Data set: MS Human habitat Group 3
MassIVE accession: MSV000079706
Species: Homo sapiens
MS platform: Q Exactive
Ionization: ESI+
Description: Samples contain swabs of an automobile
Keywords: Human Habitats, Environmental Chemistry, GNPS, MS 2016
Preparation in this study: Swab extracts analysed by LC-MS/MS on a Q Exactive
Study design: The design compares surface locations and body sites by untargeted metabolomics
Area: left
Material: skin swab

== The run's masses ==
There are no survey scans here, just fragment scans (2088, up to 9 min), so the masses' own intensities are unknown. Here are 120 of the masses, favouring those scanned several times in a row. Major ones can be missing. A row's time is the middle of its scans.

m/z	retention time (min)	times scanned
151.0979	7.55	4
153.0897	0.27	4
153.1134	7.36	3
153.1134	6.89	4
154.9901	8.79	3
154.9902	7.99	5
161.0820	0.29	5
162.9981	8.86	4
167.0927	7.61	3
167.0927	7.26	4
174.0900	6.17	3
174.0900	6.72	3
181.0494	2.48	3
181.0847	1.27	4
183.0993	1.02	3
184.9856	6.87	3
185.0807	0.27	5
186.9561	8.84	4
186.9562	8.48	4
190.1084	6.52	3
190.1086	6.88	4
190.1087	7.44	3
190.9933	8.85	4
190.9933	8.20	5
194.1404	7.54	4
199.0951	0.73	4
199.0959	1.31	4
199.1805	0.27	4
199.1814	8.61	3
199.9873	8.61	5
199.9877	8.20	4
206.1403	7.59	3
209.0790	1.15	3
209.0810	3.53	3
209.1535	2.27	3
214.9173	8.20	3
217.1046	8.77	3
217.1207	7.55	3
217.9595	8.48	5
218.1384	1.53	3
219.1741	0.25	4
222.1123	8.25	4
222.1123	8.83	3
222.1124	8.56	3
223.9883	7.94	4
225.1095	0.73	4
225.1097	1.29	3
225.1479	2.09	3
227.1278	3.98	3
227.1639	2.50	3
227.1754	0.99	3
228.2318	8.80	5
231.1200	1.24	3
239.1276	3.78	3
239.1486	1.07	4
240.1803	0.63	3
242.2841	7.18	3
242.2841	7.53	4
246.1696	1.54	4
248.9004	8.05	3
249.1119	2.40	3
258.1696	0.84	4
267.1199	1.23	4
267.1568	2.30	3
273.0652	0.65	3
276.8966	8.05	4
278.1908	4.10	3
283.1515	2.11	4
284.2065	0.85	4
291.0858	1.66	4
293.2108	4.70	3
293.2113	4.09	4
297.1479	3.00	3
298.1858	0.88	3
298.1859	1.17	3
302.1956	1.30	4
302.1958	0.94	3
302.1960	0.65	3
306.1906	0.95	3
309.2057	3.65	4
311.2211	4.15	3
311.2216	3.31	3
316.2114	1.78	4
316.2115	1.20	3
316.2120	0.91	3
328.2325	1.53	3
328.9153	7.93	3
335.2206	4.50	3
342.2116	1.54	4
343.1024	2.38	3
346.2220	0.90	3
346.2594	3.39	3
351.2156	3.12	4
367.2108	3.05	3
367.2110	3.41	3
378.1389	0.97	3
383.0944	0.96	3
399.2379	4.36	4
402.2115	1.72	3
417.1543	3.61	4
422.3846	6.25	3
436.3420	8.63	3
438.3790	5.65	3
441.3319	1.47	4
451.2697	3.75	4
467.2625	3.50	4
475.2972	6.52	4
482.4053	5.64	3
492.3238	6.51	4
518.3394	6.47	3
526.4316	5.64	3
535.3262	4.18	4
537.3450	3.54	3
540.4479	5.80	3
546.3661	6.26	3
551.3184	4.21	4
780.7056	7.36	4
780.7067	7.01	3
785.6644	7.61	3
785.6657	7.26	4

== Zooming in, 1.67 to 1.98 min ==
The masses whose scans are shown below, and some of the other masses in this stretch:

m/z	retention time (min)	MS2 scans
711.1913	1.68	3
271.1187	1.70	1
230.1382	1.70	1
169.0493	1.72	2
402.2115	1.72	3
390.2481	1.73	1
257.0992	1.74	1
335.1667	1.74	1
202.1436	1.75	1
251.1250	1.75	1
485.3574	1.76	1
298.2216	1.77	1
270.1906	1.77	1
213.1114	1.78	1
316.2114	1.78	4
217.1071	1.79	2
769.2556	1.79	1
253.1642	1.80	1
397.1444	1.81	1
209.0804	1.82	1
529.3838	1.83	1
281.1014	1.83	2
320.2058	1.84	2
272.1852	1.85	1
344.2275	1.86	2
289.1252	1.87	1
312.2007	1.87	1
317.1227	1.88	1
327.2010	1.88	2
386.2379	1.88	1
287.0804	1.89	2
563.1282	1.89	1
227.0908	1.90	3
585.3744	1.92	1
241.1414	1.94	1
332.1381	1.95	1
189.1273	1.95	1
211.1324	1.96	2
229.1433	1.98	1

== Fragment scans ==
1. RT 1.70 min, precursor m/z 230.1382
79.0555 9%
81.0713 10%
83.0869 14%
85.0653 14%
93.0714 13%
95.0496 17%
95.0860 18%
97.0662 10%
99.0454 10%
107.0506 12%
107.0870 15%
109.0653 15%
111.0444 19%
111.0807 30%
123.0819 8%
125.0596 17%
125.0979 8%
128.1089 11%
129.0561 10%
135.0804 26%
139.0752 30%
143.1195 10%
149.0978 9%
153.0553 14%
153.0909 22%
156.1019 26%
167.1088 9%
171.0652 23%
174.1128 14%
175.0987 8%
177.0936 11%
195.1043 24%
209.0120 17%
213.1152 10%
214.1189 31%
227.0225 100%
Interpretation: The ion is C11H20NO4+.
Fragment ions:
  85.0653 C5H9O+ loss of C6H11NO3
  95.0496 C6H7O+ loss of C5H13NO3
  95.0860 C7H11+ loss of C4H9NO4
  109.0653 C7H9O+ loss of C4H11NO3
  111.0444 C6H7O2+ loss of C5H13NO2
  111.0807 C7H11O+ loss of C4H9NO3
  125.0596 C7H9O2+ loss of C4H11NO2
  135.0804 C9H11O+
  139.0752 C8H11O2+ loss of C3H9NO2
  153.0553 C8H9O3+
  153.0909 C9H13O2+ loss of C2H7NO2
  156.1019 C8H14NO2+ loss of C3H6O2
  171.0652 C8H11O4+ loss of C3H9N
  174.1128 C8H16NO3+ loss of C3H4O

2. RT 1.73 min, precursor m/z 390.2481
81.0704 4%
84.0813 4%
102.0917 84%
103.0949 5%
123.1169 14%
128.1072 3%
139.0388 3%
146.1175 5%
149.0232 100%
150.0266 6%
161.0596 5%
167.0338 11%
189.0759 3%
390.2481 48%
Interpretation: C19H36NO7+; most likely C19H35NO7 as [M+H]+. No structure assigned.
Chance of each structure for C19H35NO7 [M+H]+:
  13% CC1(C)CC(OC(=O)CCC(=O)OCCOCCO)CC(C)(C)N1CCO (in silico)
  87% something else
Fragment ions:
  81.0704 C6H9+
  84.0813 C5H10N+
  102.0917 C5H12NO+
  123.1169 C9H15+
  146.1175 C7H16NO2+
  149.0232 C8H5O3+
  161.0596 C10H9O2+
  167.0338 C8H7O4+
  390.2481 C19H36NO7+ precursor

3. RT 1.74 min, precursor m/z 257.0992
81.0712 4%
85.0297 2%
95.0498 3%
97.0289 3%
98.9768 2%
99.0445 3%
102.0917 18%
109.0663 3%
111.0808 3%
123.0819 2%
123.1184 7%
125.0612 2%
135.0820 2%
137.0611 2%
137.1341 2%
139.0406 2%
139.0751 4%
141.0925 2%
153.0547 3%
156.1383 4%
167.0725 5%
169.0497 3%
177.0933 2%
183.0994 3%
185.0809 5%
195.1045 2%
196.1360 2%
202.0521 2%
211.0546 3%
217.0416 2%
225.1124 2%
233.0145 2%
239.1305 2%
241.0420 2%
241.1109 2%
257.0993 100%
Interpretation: Ion formula probably C10H18NaO6+. This ion alone may not settle the call.

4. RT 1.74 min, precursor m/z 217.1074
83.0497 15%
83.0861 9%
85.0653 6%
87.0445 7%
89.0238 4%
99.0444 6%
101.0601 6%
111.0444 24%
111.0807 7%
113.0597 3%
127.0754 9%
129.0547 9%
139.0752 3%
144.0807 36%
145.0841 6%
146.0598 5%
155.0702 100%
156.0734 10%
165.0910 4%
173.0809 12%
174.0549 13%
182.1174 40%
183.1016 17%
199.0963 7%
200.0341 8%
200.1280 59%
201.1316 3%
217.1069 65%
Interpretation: The ion is C10H17O5+. This scan alone may not settle the call.

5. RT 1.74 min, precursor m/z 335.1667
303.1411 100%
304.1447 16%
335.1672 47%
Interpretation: Ranked ion formulas (unconfirmed): C19H27O3S+, score 0.23. Mass differences fit CH4O to 303.1411.

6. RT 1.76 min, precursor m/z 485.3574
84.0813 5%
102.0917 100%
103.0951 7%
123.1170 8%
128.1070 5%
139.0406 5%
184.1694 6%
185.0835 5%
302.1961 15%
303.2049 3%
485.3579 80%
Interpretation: [M+H]+ of C26H48N2O6, probably CC1(C)CC(OC(=O)CCC(=O)OC2CC(C)(C)N(CCO)C(C)(C)C2)CC(C)(C)N1CCO.
Chance of each structure for C26H48N2O6 [M+H]+:
  72% CC1(C)CC(OC(=O)CCC(=O)OC2CC(C)(C)N(CCO)C(C)(C)C2)CC(C)(C)N1CCO
  4% CCON1C(C)(C)CC(OC(=O)CCC(=O)OC2CC(C)(C)N(OCC)C(C)(C)C2)CC1(C)C
  24% something else
Fragment ions:
  84.0813 C5H10N+ tetrahydropyridinium (piperidine type)
  102.0917 C5H12NO+
  123.1170 C9H15+
  128.1070 C7H14NO+
  184.1694 C11H22NO+ (piece *C1CC(C)(C)N(CCO)C(C)(C)C1)
  302.1961 C15H28NO5+ (piece *OC(=O)CCC(=O)OC1CC(C)(C)N(CCO)C(C)(C)C1)
  485.3579 C26H49N2O6+ precursor

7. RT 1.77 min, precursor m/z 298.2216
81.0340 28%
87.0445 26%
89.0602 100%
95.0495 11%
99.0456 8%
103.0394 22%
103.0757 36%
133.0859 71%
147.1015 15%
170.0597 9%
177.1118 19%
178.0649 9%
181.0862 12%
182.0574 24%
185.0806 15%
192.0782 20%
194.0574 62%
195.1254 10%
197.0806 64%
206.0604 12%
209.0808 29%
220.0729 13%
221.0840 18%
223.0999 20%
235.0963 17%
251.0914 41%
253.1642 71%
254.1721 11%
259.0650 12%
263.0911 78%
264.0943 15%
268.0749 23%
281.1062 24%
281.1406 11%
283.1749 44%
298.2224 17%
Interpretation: Ion formula probably C13H32NO6+. This scan alone may not settle the call. Some main peaks are unassigned, so the spectrum may be mixed.

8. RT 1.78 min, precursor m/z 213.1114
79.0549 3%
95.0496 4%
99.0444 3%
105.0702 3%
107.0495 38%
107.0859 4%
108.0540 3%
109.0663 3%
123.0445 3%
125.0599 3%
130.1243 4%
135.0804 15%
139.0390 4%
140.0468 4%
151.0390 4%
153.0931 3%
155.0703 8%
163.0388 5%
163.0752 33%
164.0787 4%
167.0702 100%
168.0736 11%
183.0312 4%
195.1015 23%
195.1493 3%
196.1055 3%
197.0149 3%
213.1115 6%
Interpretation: Tentatively 4-(3-hydroxypropyl)-2,6-dimethoxyphenol, COc1cc(CCCO)cc(OC)c1O (C11H16O4, [M+H]+). Class: Phenols.
Chance of each structure for C11H16O4 [M+H]+:
  66% 4-(3-hydroxypropyl)-2,6-dimethoxyphenol, COc1cc(CCCO)cc(OC)c1O
  34% something else
Fragment ions:
  95.0496 C6H7O+ loss of C5H10O3
  107.0495 C7H7O+ loss of C4H10O3
  135.0804 C9H11O+ loss of C2H6O3
  155.0703 C8H11O3+ loss of C3H6O
  163.0752 C10H11O2+
  167.0702 C9H11O3+ loss of C2H6O
  195.1015 C11H15O3+ loss of H2O
  213.1115 C11H17O4+ precursor

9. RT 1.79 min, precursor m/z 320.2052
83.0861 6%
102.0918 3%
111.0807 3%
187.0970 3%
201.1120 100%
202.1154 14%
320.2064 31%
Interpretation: Ion formula probably C13H31NNaO6+. This ion alone may not settle the call.
Fragment ions:
  83.0861 C6H11+
  201.1120 C10H17O4+
  320.2064 C13H31NNaO6+ precursor

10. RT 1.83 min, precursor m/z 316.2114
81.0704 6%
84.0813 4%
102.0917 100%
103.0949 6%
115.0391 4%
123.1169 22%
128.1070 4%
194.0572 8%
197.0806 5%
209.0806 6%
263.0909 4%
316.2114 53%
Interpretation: C16H30NO5+; most likely C16H29NO5 as [M+H]+. No structure assigned.
Chance of each structure for C16H29NO5 [M+H]+:
  11% COC(=O)CCC(=O)OCCN1C(C)(C)CC(O)CC1(C)C
  3% CC1(C)CC(OC(=O)CCCC(=O)O)CC(C)(C)N1CCO (in silico)
  3% COC(=O)CCC(=O)OC1CC(C)(C)N(CCO)C(C)(C)C1 (in silico)
  83% something else
Fragment ions:
  81.0704 C6H9+
  102.0917 C5H12NO+
  115.0391 C5H7O3+
  123.1169 C9H15+ loss of C7H15NO5
  316.2114 C16H30NO5+ precursor

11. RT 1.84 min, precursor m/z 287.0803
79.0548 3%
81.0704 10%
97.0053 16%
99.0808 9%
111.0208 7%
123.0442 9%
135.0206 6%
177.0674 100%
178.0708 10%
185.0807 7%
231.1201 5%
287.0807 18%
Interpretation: [M+H]+ of C9H20O6P2, probably CCC1(COP(C)(=O)OC)COP(C)(=O)OC1. Class: Organooxygen compounds.
Chance of each structure for C9H20O6P2 [M+H]+:
  76% CCC1(COP(C)(=O)OC)COP(C)(=O)OC1
  24% something else
Fragment ions:
  81.0704 C6H9+
  97.0053 CH6O3P+ loss of C8H15O3P
  99.0808 C6H11O+ loss of C3H10O5P2
  111.0208 C2H8O3P+ loss of C7H13O3P
  123.0442 C7H7O2+
  135.0206 C4H8O3P+ loss of C5H13O3P
  177.0674 C7H14O3P+ (piece *CC1(CC)COP(C)(=O)OC1)
  287.0807 C9H21O6P2+ precursor

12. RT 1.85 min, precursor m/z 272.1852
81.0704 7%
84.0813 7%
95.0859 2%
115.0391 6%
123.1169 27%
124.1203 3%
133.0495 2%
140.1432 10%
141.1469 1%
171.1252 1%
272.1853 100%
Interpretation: Tentatively COC(=O)CCC(=O)OC1CC(C)(C)NC(C)(C)C1 or a related isomer (C14H25NO4, [M+H]+).
Chance of each structure for C14H25NO4 [M+H]+:
  28% COC(=O)CCC(=O)OC1CC(C)(C)NC(C)(C)C1
  28% CC1(C)CC(OC(=O)CCCC(=O)O)CC(C)(C)N1
  44% something else
Fragment ions:
  81.0704 C6H9+ loss of C8H17NO4
  84.0813 C5H10N+ loss of C9H16O4
  95.0859 C7H11+ loss of C7H15NO4
  115.0391 C5H7O3+ loss of C9H19NO
  123.1169 C9H15+ loss of C5H11NO4
  133.0495 C5H9O4+ loss of C9H17N
  140.1432 C9H18N+ loss of C5H8O4
  272.1853 C14H26NO4+ precursor

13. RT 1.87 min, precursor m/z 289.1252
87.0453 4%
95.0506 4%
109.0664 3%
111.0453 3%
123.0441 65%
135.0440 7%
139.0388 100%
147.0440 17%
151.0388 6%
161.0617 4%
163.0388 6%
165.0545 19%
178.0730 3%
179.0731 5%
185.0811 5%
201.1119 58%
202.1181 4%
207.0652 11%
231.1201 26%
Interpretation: Ranked ion formulas (unconfirmed): C11H22NaO7+, score 0.15. Low-mass fragments fit 123.0441 C7H7O2+.

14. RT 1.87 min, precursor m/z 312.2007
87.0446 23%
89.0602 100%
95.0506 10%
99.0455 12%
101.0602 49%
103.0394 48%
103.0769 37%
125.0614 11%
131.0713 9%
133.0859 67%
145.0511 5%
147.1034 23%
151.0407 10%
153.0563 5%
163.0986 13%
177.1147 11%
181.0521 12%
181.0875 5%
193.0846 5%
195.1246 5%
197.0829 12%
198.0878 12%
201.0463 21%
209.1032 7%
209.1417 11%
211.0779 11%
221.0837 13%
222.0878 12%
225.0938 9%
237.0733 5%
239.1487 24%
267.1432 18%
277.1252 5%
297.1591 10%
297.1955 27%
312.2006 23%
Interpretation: C13H30NO7+; most likely C13H26O7 as [M+NH4]+. No structure assigned.
Fragment ions:
  87.0446 C4H7O2+
  89.0602 C4H9O2+
  101.0602 C5H9O2+
  103.0394 C4H7O3+
  131.0713 C6H11O3+
  163.0986 C10H13NO+•
  177.1147 C11H15NO+•
  209.1417 C12H19NO2+•
  239.1487 C10H23O6+ loss of C3H7NO
  267.1432 C11H23O7+ loss of C2H7N
  312.2006 C13H30NO7+ precursor

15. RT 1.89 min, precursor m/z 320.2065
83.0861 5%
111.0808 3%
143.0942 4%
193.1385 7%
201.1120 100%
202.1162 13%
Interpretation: Ion formula probably C15H30NO6+. This ion alone may not settle the call.
Fragment ions:
  83.0861 C6H11+
  201.1120 C10H17O4+ loss of C5H13NO2

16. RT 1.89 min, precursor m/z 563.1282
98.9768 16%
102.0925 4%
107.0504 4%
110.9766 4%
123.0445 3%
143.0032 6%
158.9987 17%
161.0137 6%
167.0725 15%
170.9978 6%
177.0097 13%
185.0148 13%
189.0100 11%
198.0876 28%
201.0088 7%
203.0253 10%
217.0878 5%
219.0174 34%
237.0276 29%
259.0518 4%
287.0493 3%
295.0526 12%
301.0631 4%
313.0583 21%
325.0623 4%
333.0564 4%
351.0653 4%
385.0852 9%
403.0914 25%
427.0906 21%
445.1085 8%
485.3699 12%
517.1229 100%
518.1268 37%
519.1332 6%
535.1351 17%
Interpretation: Mass differences fit CO to 535.1351, CH2O2 to 517.1229.

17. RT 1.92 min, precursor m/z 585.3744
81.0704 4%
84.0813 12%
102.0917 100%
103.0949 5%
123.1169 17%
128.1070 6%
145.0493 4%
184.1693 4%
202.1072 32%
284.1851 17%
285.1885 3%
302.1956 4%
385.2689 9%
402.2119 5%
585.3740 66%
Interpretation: Ion formula probably C30H53N2O9+.
Chance of each structure for C30H52N2O9 [M+H]+:
  10% CC1(C)CC(OC(=O)CCC(=O)OC2CC(C)(C)N(CCOC(=O)CCC(=O)O)C(C)(C)C2)CC(C)(C)N1CCO (in silico)
  90% something else
Fragment ions:
  84.0813 C5H10N+
  102.0917 C5H12NO+
  123.1169 C9H15+
  128.1070 C7H14NO+
  145.0493 C6H9O4+
  202.1072 C9H16NO4+
  284.1851 C15H26NO4+
  385.2689 C20H37N2O5+
  402.2119 C19H32NO8+ loss of C11H21NO
  585.3740 C30H53N2O9+ precursor

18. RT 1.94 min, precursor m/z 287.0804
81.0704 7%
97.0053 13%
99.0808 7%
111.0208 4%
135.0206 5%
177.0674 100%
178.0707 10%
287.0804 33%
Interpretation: [M+H]+ of C9H20O6P2, probably CCC1(COP(C)(=O)OC)COP(C)(=O)OC1.
Chance of each structure for C9H20O6P2 [M+H]+:
  78% CCC1(COP(C)(=O)OC)COP(C)(=O)OC1
  22% something else
Fragment ions:
  81.0704 C6H9+
  97.0053 CH6O3P+ loss of C8H15O3P
  99.0808 C6H11O+ loss of C3H10O5P2
  111.0208 C2H8O3P+ loss of C7H13O3P
  135.0206 C4H8O3P+ loss of C5H13O3P
  177.0674 C7H14O3P+ (piece *CC1(CC)COP(C)(=O)OC1)
  287.0804 C9H21O6P2+ precursor

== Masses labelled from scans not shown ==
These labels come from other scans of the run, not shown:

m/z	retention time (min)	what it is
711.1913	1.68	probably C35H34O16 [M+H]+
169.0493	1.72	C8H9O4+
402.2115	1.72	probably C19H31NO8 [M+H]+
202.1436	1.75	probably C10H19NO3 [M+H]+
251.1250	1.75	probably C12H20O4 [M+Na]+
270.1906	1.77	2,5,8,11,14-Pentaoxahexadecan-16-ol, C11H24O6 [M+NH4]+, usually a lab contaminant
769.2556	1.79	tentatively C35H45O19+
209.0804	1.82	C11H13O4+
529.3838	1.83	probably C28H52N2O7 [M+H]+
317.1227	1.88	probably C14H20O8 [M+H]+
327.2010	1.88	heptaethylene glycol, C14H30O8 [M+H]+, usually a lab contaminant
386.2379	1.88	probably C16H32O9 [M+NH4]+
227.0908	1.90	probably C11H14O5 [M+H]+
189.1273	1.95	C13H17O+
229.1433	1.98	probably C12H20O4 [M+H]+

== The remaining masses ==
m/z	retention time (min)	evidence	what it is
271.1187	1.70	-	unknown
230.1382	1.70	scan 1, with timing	probably [M+NH4]+ of the molecule that gives 213.1114 (tentatively 4-(3-hydroxypropyl)-2,6-dimethoxyphenol)
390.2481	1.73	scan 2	probably C19H35NO7 [M+H]+
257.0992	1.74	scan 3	tentatively C10H18NaO6+
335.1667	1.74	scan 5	unknown
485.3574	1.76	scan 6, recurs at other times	likely CC1(C)CC(OC(=O)CCC(=O)OC2CC(C)(C)N(CCO)C(C)(C)C2)CC(C)(C)N1CCO, C26H48N2O6 [M+H]+, usually a lab contaminant (perhaps background, or a peak's tail)
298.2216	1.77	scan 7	tentatively C13H32NO6+ (the spectrum may be mixed)
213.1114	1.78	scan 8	tentatively 4-(3-hydroxypropyl)-2,6-dimethoxyphenol, C11H16O4 [M+H]+
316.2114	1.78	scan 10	probably C16H29NO5 [M+H]+
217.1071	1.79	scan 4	probably C10H17O5+
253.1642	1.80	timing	probably [M+H]+ of the molecule that gives 270.1906 (2,5,8,11,14-Pentaoxahexadecan-16-ol), usually a lab contaminant
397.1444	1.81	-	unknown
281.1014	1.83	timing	probably [M+H-2H2O]+ of the molecule that gives 317.1227 (C14H20O8)
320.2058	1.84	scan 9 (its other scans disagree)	tentatively C13H31NNaO6+
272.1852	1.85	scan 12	tentatively COC(=O)CCC(=O)OC1CC(C)(C)NC(C)(C)C1 or an isomer, C14H25NO4 [M+H]+, usually a lab contaminant
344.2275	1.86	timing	probably [M+NH4]+ of the molecule that gives 327.2010 (heptaethylene glycol), usually a lab contaminant
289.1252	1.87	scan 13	unknown
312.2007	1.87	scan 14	probably C13H26O7 [M+NH4]+
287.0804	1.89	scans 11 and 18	likely CCC1(COP(C)(=O)OC)COP(C)(=O)OC1, C9H20O6P2 [M+H]+, usually a lab contaminant
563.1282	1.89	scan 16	unknown
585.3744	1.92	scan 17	tentatively C30H53N2O9+
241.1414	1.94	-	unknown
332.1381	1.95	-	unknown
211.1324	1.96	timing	probably [M+H-H2O]+ of the molecule that gives 229.1433 (C12H20O4)

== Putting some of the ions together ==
- At 1.77 min, 2 masses probably come from one molecule, 2,5,8,11,14-Pentaoxahexadecan-16-ol (C11H24O6), usually a lab contaminant: 270.1906 [M+NH4]+ and 253.1642 [M+H]+.
- At 1.78 min, 2 masses probably come from one molecule, tentatively 4-(3-hydroxypropyl)-2,6-dimethoxyphenol (C11H16O4): 213.1114 [M+H]+ and 230.1382 [M+NH4]+.
- At 1.88 min, 2 masses probably come from one molecule, C14H20O8: 317.1227 [M+H]+ and 281.1014 [M+H-2H2O]+.
- At 1.88 min, 2 masses probably come from one molecule, heptaethylene glycol (C14H30O8), usually a lab contaminant: 327.2010 [M+H]+ and 344.2275 [M+NH4]+.
- At 1.98 min, 2 masses probably come from one molecule, C12H20O4: 229.1433 [M+H]+ and 211.1324 [M+H-H2O]+.